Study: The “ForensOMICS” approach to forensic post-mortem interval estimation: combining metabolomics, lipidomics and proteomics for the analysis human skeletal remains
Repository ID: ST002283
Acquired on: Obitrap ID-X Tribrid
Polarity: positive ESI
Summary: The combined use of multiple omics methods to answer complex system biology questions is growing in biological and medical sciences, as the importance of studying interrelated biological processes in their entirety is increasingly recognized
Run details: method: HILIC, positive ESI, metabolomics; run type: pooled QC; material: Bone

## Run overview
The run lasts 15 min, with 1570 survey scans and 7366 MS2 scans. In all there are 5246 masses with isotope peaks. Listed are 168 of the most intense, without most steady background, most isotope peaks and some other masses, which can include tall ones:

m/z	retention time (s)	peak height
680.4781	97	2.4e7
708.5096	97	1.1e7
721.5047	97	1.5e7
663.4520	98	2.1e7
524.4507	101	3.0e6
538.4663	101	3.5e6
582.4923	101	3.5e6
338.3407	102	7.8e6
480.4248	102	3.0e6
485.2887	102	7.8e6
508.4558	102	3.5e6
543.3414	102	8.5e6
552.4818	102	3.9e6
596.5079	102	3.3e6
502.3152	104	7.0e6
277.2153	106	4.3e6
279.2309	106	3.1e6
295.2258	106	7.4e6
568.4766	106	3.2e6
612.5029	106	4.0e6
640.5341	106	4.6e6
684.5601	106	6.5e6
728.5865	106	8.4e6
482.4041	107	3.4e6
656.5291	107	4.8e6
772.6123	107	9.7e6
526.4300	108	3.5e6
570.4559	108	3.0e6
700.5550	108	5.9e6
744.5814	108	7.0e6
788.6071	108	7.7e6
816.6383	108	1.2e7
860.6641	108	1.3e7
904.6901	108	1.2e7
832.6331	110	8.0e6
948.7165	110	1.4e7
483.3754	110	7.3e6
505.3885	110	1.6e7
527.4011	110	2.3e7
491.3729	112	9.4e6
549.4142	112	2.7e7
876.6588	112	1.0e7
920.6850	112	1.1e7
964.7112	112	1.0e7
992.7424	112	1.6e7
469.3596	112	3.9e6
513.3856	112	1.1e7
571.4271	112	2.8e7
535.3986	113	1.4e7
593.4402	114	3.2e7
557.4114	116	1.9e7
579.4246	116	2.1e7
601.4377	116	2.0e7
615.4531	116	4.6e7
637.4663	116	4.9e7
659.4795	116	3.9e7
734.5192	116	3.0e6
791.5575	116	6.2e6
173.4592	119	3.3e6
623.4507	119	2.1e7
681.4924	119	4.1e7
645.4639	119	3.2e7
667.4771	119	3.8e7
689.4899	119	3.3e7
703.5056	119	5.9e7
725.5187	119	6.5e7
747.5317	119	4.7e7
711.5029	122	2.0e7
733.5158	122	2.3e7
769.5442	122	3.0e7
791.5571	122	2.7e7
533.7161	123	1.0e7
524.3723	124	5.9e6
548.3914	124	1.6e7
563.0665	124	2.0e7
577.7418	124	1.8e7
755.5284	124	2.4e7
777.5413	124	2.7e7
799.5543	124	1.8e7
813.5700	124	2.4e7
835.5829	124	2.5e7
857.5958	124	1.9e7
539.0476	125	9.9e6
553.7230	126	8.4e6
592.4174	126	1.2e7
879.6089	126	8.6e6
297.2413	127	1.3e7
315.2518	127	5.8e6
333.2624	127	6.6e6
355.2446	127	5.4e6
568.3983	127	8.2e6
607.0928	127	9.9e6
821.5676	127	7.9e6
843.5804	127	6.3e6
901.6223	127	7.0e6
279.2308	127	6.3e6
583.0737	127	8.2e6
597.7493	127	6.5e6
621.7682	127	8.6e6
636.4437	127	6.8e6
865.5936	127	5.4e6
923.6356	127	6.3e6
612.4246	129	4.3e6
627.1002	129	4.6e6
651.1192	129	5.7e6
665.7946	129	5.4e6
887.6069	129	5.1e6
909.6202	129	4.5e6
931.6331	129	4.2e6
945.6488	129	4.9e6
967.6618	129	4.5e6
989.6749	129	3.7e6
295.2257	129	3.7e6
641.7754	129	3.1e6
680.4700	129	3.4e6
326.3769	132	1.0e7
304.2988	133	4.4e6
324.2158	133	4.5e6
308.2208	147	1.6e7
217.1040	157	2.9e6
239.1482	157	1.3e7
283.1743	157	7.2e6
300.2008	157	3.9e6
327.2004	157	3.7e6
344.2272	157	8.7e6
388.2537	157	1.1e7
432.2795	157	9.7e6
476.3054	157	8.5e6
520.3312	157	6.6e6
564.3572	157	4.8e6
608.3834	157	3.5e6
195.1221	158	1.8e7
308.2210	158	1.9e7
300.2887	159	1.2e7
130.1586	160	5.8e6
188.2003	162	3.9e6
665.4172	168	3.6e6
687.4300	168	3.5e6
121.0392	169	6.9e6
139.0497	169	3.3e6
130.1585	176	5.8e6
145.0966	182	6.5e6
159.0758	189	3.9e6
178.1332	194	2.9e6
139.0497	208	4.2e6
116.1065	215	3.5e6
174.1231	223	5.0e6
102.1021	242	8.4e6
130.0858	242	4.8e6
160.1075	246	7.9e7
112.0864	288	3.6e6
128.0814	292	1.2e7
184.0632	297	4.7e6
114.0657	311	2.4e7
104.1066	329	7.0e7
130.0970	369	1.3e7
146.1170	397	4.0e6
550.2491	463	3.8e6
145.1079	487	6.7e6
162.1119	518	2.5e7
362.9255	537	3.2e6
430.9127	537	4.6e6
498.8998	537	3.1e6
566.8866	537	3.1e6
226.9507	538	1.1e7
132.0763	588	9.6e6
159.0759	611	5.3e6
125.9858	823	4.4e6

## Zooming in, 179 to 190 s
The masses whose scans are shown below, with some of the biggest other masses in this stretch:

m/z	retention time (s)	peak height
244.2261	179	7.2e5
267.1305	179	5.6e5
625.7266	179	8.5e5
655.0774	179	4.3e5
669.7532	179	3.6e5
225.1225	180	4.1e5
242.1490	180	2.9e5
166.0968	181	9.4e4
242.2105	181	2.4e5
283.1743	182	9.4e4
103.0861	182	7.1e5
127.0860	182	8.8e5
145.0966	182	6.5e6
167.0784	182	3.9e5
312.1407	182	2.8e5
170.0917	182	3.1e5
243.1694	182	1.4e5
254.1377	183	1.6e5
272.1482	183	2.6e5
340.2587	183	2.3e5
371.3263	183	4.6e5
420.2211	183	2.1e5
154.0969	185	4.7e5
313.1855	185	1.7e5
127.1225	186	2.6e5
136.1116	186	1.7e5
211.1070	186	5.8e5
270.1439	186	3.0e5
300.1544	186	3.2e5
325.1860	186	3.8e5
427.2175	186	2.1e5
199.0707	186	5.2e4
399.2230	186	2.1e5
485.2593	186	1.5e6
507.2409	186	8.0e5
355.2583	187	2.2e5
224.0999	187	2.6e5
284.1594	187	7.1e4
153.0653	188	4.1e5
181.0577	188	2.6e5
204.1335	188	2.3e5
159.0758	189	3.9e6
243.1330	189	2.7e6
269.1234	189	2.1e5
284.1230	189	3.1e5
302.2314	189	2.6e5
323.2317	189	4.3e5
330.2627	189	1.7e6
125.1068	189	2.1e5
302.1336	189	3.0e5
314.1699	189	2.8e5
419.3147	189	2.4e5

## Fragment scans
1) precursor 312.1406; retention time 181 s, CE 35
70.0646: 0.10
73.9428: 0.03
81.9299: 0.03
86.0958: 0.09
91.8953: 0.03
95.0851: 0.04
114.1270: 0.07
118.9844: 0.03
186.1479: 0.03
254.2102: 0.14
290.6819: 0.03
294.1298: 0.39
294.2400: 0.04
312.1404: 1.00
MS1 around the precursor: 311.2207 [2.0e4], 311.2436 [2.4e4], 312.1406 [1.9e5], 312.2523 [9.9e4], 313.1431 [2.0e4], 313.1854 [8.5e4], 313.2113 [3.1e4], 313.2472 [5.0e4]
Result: Mass differences fit H2O to 294.1298. No formula scored well. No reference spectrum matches.

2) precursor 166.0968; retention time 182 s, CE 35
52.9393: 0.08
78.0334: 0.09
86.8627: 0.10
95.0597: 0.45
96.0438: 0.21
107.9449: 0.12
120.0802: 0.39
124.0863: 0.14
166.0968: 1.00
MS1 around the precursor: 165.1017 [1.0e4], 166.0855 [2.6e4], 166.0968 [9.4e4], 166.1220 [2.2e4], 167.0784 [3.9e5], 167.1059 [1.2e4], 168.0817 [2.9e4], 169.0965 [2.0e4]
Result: Ion C8H12N3O+, likely [M+H]+ of C8H11N3O; structure open.
Fragment ions:
m/z 78.0334 C5H4N+ (loss of C3H8N2O)
m/z 95.0597 C5H7N2+ (loss of C3H5NO)
m/z 96.0438 C5H6NO+ (loss of C3H6N2)
m/z 124.0863 C6H10N3+ (loss of C2H2O)
m/z 166.0968 C8H12N3O+ (precursor)

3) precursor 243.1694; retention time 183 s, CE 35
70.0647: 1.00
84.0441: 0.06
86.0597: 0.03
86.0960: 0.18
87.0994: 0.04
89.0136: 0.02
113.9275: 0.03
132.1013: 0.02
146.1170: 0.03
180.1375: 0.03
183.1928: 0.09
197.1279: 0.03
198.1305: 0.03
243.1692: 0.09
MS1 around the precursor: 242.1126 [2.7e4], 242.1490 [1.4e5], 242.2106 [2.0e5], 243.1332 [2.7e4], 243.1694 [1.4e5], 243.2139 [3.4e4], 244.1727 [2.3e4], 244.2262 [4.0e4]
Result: Ion C12H23N2O3+, likely [M+H]+ of C12H22N2O3; structure open. Likely class: Carboxylic acids and derivatives.
Fragment ions:
m/z 70.0647 C4H8N+
m/z 84.0441 C4H6NO+
m/z 86.0960 C5H12N+
m/z 243.1692 C12H23N2O3+ (precursor)

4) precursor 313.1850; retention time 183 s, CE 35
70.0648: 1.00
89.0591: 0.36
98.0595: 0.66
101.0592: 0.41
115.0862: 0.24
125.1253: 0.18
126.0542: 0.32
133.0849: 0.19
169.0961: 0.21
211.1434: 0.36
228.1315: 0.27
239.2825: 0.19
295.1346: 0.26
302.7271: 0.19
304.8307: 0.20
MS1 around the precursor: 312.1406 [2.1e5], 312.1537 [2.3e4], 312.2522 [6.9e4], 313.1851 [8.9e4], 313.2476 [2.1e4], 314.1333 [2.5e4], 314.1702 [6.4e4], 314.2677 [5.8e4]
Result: Ion formula C14H25N4O4+; adduct and structure open. Likely class: Carboxylic acids and derivatives. This scan alone may not settle the call.
Structure candidates for C14H24N4O4 [M+H]+, most likely first:
CC(C)CC(NC(=O)C1CCCN1C=O)C(=O)NCC(N)=O 0.09
CCC(C)C(NC(=O)C1CCCN1C=O)C(=O)NCC(N)=O (in silico) 0.03
something else 0.88
Fragment ions:
m/z 70.0648 C4H8N+
m/z 98.0595 C5H8NO+
m/z 101.0592 C5H9O2+
m/z 115.0862 C5H11N2O+
m/z 126.0542 C6H8NO2+
m/z 169.0961 C8H13N2O2+
m/z 211.1434 C11H19N2O2+

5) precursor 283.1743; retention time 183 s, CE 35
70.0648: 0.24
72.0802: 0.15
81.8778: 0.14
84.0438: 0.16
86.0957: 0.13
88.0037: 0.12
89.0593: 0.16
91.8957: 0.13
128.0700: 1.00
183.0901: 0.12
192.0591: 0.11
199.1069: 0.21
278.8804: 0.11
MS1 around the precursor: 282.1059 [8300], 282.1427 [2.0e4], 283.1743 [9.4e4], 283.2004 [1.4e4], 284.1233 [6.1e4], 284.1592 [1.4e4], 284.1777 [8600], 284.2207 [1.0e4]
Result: No formula scored well. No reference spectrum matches.

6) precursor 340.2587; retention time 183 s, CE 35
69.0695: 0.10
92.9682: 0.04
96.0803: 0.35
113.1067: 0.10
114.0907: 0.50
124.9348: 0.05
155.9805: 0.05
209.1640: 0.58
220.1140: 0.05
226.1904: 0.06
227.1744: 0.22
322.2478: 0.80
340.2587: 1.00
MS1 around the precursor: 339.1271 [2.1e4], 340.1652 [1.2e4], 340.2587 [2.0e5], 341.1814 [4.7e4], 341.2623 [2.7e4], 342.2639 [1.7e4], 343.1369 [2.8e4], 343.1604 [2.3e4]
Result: [M+H]+ of C18H33N3O3, probably O=C1CCCCCNC(=O)CCCCCNC(=O)CCCCCN1. Likely class: Lactams.
Structure candidates for C18H33N3O3 [M+H]+, most likely first:
O=C1CCCCCNC(=O)CCCCCNC(=O)CCCCCN1 0.75
something else 0.25
Fragment ions:
m/z 69.0695 C5H9+
m/z 96.0803 C6H10N+
m/z 113.1067 C6H13N2+
m/z 114.0907 C6H12NO+
m/z 209.1640 C12H21N2O+
m/z 226.1904 C12H24N3O+
m/z 227.1744 C12H23N2O2+
m/z 322.2478 C18H32N3O2+ (loss of H2O)
m/z 340.2587 C18H34N3O3+ (precursor)

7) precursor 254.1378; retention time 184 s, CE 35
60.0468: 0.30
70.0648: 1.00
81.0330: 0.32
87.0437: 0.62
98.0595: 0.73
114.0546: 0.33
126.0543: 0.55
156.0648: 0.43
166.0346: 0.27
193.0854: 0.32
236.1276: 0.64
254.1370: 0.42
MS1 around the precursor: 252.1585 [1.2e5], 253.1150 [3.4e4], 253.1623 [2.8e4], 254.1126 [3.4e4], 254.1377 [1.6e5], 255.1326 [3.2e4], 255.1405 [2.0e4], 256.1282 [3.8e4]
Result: Tentative composition C13H20NO4+.
Fragment ions:
m/z 70.0648 C4H8N+
m/z 81.0330 C5H5O+
m/z 87.0437 C4H7O2+
m/z 98.0595 C5H8NO+
m/z 114.0546 C5H8NO2+
m/z 126.0543 C6H8NO2+
m/z 156.0648 C7H10NO3+ (loss of C6H10O)
m/z 193.0854 C11H13O3+ (loss of C2H7NO)
m/z 236.1276 C13H18NO3+ (loss of H2O)
m/z 254.1370 C13H20NO4+ (precursor)

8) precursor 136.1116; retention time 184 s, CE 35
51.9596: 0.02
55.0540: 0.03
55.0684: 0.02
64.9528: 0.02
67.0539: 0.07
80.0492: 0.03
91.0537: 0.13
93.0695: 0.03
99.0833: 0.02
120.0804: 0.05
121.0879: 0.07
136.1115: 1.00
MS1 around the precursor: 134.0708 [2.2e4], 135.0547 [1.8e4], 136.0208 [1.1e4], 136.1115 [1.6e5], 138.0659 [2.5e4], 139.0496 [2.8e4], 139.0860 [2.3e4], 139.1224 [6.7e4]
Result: Ion formula C9H14N+; adduct and structure open.
Fragment ions:
m/z 55.0540 C4H7+ (loss of C5H7N)
m/z 67.0539 C5H7+ (loss of C4H7N)
m/z 80.0492 C5H6N+ (loss of C4H8)
m/z 91.0537 C7H7+ (loss of C2H7N)
m/z 93.0695 C7H9+ (loss of C2H5N)
m/z 120.0804 C8H10N+ (loss of CH4)
m/z 121.0879 C8H11N+•
m/z 136.1115 C9H14N+ (precursor)

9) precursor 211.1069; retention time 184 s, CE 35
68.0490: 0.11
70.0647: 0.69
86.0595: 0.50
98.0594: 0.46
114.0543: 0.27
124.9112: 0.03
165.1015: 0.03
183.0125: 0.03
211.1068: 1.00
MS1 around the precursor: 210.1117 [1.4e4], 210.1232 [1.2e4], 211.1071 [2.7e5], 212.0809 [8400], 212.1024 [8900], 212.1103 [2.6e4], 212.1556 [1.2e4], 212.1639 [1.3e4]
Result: [M+H]+ of C10H14N2O3; a weak lead is Cyclic-Pro-hyp, O=C1C2CC(O)CN2C(=O)C2CCCN12 or something close to it. Likely class: Carboxylic acids and derivatives.
Fragment ions:
m/z 68.0490 C4H6N+
m/z 70.0647 C4H8N+
m/z 86.0595 C4H8NO+
m/z 98.0594 C5H8NO+
m/z 114.0543 C5H8NO2+ (loss of C5H7NO)
m/z 165.1015 C9H13N2O+ (loss of CH2O2)
m/z 211.1068 C10H15N2O3+ (precursor)

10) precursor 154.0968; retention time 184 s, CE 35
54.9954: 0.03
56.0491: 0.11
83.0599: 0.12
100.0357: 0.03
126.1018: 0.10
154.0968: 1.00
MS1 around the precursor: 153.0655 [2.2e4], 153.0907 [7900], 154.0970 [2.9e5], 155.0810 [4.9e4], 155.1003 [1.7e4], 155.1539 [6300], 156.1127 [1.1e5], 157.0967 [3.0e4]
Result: Ion C7H12N3O+, likely [M+H]+ of C7H11N3O; structure open.
Structure candidates for C7H11N3O [M+H]+, most likely first:
O=C1CN=C2NCCCN2C1 (in silico) 0.10
something else 0.90
Fragment ions:
m/z 56.0491 C3H6N+ (loss of C4H6N2O)
m/z 83.0599 C4H7N2+ (loss of C3H5NO)
m/z 126.1018 C6H12N3+ (loss of CO)
m/z 154.0968 C7H12N3O+ (precursor)

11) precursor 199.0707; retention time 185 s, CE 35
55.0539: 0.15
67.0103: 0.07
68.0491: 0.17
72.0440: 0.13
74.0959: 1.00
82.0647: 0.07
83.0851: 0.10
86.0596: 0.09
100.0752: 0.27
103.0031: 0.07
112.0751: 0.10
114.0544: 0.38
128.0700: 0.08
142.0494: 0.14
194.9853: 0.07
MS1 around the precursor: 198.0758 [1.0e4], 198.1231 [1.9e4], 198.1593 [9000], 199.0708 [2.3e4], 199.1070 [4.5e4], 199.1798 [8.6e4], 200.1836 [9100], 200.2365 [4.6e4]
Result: Ion formula C8H11N2O4+; adduct and structure open. This scan alone may not settle the call. The spectrum may be mixed.
Fragment ions:
m/z 55.0539 C4H7+
m/z 68.0491 C4H6N+
m/z 72.0440 C3H6NO+
m/z 82.0647 C5H8N+
m/z 83.0851 C6H11+
m/z 86.0596 C4H8NO+
m/z 100.0752 C5H10NO+ (loss of C3HNO3)
m/z 112.0751 C6H10NO+ (loss of C2HNO3)
m/z 114.0544 C5H8NO2+ (loss of C3H3NO2)
m/z 128.0700 C6H10NO2+ (loss of C2HNO2)
m/z 142.0494 C6H8NO3+ (loss of C2H3NO)

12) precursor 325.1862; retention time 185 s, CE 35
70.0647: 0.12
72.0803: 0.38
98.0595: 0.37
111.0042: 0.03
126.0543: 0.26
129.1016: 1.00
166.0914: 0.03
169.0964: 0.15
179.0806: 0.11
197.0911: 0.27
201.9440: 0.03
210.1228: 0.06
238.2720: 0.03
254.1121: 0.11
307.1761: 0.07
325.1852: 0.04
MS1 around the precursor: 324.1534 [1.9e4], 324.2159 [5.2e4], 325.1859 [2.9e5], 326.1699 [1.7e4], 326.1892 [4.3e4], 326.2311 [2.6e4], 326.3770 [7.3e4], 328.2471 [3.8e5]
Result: Ion C15H25N4O4+, likely [M+H]+ of C15H24N4O4; structure open.
Structure candidates for C15H24N4O4 [M+H]+, most likely first:
CC(NC(=O)C1CCCN1C=O)C(=O)NCC(=O)N1CCCC1 (in silico) 0.16
something else 0.84
Fragment ions:
m/z 70.0647 C4H8N+
m/z 72.0803 C4H10N+
m/z 98.0595 C5H8NO+
m/z 126.0543 C6H8NO2+
m/z 129.1016 C6H13N2O+
m/z 169.0964 C8H13N2O2+
m/z 179.0806 C9H11N2O2+
m/z 197.0911 C9H13N2O3+
m/z 210.1228 C10H16N3O2+
m/z 254.1121 C11H16N3O4+ (loss of C4H9N)
m/z 325.1852 C15H25N4O4+ (precursor)

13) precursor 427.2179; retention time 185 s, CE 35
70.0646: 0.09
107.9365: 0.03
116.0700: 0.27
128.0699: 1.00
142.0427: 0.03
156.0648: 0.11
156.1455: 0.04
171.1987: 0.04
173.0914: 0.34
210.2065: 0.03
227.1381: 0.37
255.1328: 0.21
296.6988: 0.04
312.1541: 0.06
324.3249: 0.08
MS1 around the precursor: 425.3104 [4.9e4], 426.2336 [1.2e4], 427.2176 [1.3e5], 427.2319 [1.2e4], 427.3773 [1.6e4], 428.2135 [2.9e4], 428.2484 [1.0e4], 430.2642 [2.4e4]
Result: Tentative composition C19H31N4O7+.
Fragment ions:
m/z 70.0646 C4H8N+
m/z 116.0700 C5H10NO2+
m/z 128.0699 C6H10NO2+
m/z 156.0648 C7H10NO3+
m/z 173.0914 C7H13N2O3+
m/z 227.1381 C11H19N2O3+
m/z 255.1328 C12H19N2O4+
m/z 312.1541 C14H22N3O5+

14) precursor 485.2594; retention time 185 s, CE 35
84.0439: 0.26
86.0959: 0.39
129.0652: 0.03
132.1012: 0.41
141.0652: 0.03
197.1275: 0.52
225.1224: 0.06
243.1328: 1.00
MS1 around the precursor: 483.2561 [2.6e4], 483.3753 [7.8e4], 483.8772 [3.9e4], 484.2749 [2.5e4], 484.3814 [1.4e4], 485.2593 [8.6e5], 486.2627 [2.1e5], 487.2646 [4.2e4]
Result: Tentative composition C22H37N4O8+. Likely class: Carboxylic acids and derivatives.
Fragment ions:
m/z 84.0439 C4H6NO+
m/z 86.0959 C5H12N+
m/z 132.1012 C6H14NO2+
m/z 197.1275 C10H17N2O2+
m/z 225.1224 C11H17N2O3+
m/z 243.1328 C11H19N2O4+

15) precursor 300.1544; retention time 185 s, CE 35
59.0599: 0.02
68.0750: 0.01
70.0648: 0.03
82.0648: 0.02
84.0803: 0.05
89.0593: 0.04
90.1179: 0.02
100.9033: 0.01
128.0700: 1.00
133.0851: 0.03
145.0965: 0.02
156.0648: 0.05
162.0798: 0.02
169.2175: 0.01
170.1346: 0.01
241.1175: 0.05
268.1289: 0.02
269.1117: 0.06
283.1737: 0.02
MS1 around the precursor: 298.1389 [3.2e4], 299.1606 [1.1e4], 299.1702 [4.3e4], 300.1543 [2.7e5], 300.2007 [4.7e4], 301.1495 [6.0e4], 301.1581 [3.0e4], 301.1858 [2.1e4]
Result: Ion C13H22N3O5+, likely [M+H]+ of C13H21N3O5; structure open. Likely class: Carboxylic acids and derivatives.
Fragment ions:
m/z 84.0803 C5H10N+
m/z 89.0593 C4H9O2+
m/z 128.0700 C6H10NO2+
m/z 156.0648 C7H10NO3+
m/z 241.1175 C11H17N2O4+ (loss of C2H5NO)
m/z 269.1117 C12H17N2O5+ (loss of CH5N)

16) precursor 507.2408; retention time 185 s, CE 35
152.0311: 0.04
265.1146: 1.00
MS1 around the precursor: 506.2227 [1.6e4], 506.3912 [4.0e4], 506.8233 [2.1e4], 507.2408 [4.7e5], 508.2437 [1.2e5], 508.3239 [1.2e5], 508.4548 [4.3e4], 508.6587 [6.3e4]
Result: Tentative composition C22H36N4NaO8+.
Fragment ions:
m/z 152.0311 C5H7NNaO3+
m/z 265.1146 C11H18N2NaO4+

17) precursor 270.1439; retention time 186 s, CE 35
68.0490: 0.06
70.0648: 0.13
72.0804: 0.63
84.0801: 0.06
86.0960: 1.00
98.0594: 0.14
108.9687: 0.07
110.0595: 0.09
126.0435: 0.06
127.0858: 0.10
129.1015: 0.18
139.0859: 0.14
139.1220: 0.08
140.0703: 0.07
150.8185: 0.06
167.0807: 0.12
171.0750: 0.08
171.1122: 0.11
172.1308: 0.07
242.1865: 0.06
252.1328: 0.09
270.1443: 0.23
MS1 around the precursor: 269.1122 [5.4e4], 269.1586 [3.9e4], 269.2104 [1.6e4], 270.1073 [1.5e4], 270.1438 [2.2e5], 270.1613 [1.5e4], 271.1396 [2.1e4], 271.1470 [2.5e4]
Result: Tentative composition C12H20N3O4+.
Fragment ions:
m/z 68.0490 C4H6N+
m/z 70.0648 C4H8N+
m/z 72.0804 C4H10N+
m/z 84.0801 C5H10N+
m/z 86.0960 C5H12N+
m/z 98.0594 C5H8NO+
m/z 110.0595 C6H8NO+
m/z 127.0858 C6H11N2O+
m/z 129.1015 C6H13N2O+
m/z 139.0859 C7H11N2O+
m/z 139.1220 C8H15N2+
m/z 140.0703 C7H10NO2+
m/z 167.0807 C8H11N2O2+
m/z 171.0750 C7H11N2O3+ (loss of C5H9NO)
m/z 171.1122 C8H15N2O2+ (loss of C4H5NO2)
m/z 252.1328 C12H18N3O3+ (loss of H2O)
m/z 270.1443 C12H20N3O4+ (precursor)

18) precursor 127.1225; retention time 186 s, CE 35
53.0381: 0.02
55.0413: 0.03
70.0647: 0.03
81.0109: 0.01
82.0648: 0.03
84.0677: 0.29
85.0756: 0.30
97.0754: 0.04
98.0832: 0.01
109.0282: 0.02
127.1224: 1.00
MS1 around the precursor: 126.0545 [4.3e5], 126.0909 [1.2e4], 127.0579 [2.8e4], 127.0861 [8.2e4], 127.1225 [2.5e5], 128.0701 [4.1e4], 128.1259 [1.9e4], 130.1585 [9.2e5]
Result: Tentatively 2-butyl-4,5-dihydro-1H-imidazole, CCCCC1=NCCN1 (C7H14N2, [M+H]+).
Structure candidates for C7H14N2 [M+H]+, most likely first:
2-butyl-4,5-dihydro-1H-imidazole, CCCCC1=NCCN1 0.53
4-butyl-2,3-dihydro-1H-imidazole, CCCCC1=CNCN1 0.05
something else 0.42
Fragment ions:
m/z 53.0381 C4H5+ (loss of C3H10N2)
m/z 70.0647 C4H8N+ (loss of C3H7N)
m/z 82.0648 C5H8N+ (loss of C2H7N)
m/z 85.0756 C4H9N2+ (loss of C3H6)
m/z 97.0754 C5H9N2+ (loss of C2H6)
m/z 127.1224 C7H15N2+ (precursor)

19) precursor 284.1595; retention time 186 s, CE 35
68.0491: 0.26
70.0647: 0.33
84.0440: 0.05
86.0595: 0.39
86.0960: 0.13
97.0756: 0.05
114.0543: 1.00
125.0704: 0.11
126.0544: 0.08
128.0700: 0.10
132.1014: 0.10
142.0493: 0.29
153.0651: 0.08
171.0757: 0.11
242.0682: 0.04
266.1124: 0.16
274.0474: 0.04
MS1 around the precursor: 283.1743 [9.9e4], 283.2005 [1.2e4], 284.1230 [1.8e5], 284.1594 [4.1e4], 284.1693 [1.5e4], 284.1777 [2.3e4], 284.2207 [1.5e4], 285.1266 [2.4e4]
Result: Ion formula C13H22N3O4+; adduct and structure open. Another ion of the same compound would help confirm this.
Fragment ions:
m/z 68.0491 C4H6N+
m/z 70.0647 C4H8N+
m/z 84.0440 C4H6NO+
m/z 86.0595 C4H8NO+
m/z 86.0960 C5H12N+
m/z 97.0756 C5H9N2+
m/z 114.0543 C5H8NO2+
m/z 125.0704 C6H9N2O+
m/z 126.0544 C6H8NO2+
m/z 128.0700 C6H10NO2+
m/z 132.1014 C6H14NO2+
m/z 142.0493 C6H8NO3+
m/z 153.0651 C7H9N2O2+
m/z 171.0757 C7H11N2O3+

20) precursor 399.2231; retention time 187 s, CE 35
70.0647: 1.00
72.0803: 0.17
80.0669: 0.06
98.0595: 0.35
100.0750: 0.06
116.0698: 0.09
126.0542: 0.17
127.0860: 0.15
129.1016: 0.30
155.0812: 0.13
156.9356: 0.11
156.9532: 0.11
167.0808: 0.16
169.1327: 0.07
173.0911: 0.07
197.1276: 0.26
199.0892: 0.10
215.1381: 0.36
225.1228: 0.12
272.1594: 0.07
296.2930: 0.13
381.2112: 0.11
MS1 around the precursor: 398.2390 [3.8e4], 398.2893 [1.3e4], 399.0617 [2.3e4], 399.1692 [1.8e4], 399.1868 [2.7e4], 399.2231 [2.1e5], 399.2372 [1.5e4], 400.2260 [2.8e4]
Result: Ion C18H31N4O6+, likely [M+H]+ of C18H30N4O6; structure open.
Fragment ions:
m/z 70.0647 C4H8N+
m/z 72.0803 C4H10N+
m/z 98.0595 C5H8NO+
m/z 100.0750 C5H10NO+
m/z 116.0698 C5H10NO2+
m/z 126.0542 C6H8NO2+
m/z 127.0860 C6H11N2O+
m/z 129.1016 C6H13N2O+
m/z 155.0812 C7H11N2O2+
m/z 167.0808 C8H11N2O2+
m/z 169.1327 C9H17N2O+
m/z 173.0911 C7H13N2O3+
m/z 197.1276 C10H17N2O2+
m/z 215.1381 C10H19N2O3+
m/z 225.1228 C11H17N2O3+
m/z 272.1594 C12H22N3O4+
m/z 381.2112 C18H29N4O5+ (loss of H2O)

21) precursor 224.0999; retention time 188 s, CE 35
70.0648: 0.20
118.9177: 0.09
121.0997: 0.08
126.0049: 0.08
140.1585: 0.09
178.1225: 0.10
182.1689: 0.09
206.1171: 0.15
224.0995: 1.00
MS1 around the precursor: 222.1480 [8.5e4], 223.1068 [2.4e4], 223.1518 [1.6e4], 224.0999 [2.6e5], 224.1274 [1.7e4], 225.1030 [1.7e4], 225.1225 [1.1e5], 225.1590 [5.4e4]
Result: Tentative composition C8H15N3NaO3+. Another ion of the same compound would help confirm this.

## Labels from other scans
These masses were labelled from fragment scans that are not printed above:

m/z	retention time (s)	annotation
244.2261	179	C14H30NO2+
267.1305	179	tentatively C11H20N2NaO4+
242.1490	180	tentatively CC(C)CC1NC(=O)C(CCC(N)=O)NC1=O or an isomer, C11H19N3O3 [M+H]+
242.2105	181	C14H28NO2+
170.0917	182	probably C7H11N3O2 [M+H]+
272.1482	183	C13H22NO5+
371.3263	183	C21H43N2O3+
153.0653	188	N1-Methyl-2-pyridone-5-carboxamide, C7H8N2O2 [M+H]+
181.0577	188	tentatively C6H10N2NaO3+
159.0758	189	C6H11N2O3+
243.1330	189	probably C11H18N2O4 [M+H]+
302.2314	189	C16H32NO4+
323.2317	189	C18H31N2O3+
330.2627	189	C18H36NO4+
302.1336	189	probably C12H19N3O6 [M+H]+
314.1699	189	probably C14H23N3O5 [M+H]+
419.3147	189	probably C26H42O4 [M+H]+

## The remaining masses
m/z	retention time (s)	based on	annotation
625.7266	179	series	probably an ethoxylated polymer, in a series with steps of C2H4O
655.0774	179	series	probably an ethoxylated polymer, in a series with steps of C2H4O
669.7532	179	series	probably an ethoxylated polymer, in a series with steps of C2H4O
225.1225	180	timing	probably [M+H-NH3]+ of the molecule that gives 242.1490 (tentatively CC(C)CC1NC(=O)C(CCC(N)=O)NC1=O or an isomer)
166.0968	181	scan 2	probably C8H11N3O [M+H]+
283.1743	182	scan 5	unassigned
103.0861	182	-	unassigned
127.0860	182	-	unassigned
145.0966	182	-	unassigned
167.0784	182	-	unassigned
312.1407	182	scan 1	unassigned
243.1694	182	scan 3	probably C12H22N2O3 [M+H]+
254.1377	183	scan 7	tentatively C13H20NO4+
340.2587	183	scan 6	likely O=C1CCCCCNC(=O)CCCCCNC(=O)CCCCCN1, C18H33N3O3 [M+H]+, usually a lab contaminant
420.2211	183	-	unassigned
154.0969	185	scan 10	probably C7H11N3O [M+H]+
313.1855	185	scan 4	probably C14H25N4O4+
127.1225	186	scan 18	tentatively 2-butyl-4,5-dihydro-1H-imidazole, C7H14N2 [M+H]+
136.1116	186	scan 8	C9H14N+
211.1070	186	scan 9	tentatively Cyclic-Pro-hyp or an isomer, C10H14N2O3 [M+H]+
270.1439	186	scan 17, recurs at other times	tentatively C12H20N3O4+ (perhaps background, or a peak's tail)
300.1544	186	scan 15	probably C13H21N3O5 [M+H]+
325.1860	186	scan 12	probably C15H24N4O4 [M+H]+
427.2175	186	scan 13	tentatively C19H31N4O7+
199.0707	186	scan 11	probably C8H11N2O4+ (the spectrum may be mixed)
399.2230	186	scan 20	probably C18H30N4O6 [M+H]+
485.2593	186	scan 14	tentatively C22H37N4O8+
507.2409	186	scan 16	tentatively C22H36N4NaO8+
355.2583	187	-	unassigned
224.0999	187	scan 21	tentatively C8H15N3NaO3+
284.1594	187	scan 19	probably C13H22N3O4+
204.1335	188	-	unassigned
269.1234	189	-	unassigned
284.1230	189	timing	probably [M+H-H2O]+ of the molecule that gives 302.1336 (C12H19N3O6)
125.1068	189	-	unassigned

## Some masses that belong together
- At 180 s, 2 masses probably come from one molecule, tentatively CC(C)CC1NC(=O)C(CCC(N)=O)NC1=O or an isomer (C11H19N3O3): 242.1490 [M+H]+ and 225.1225 [M+H-NH3]+.
- At 189 s, 2 masses probably come from one molecule, C12H19N3O6: 302.1336 [M+H]+ and 284.1230 [M+H-H2O]+.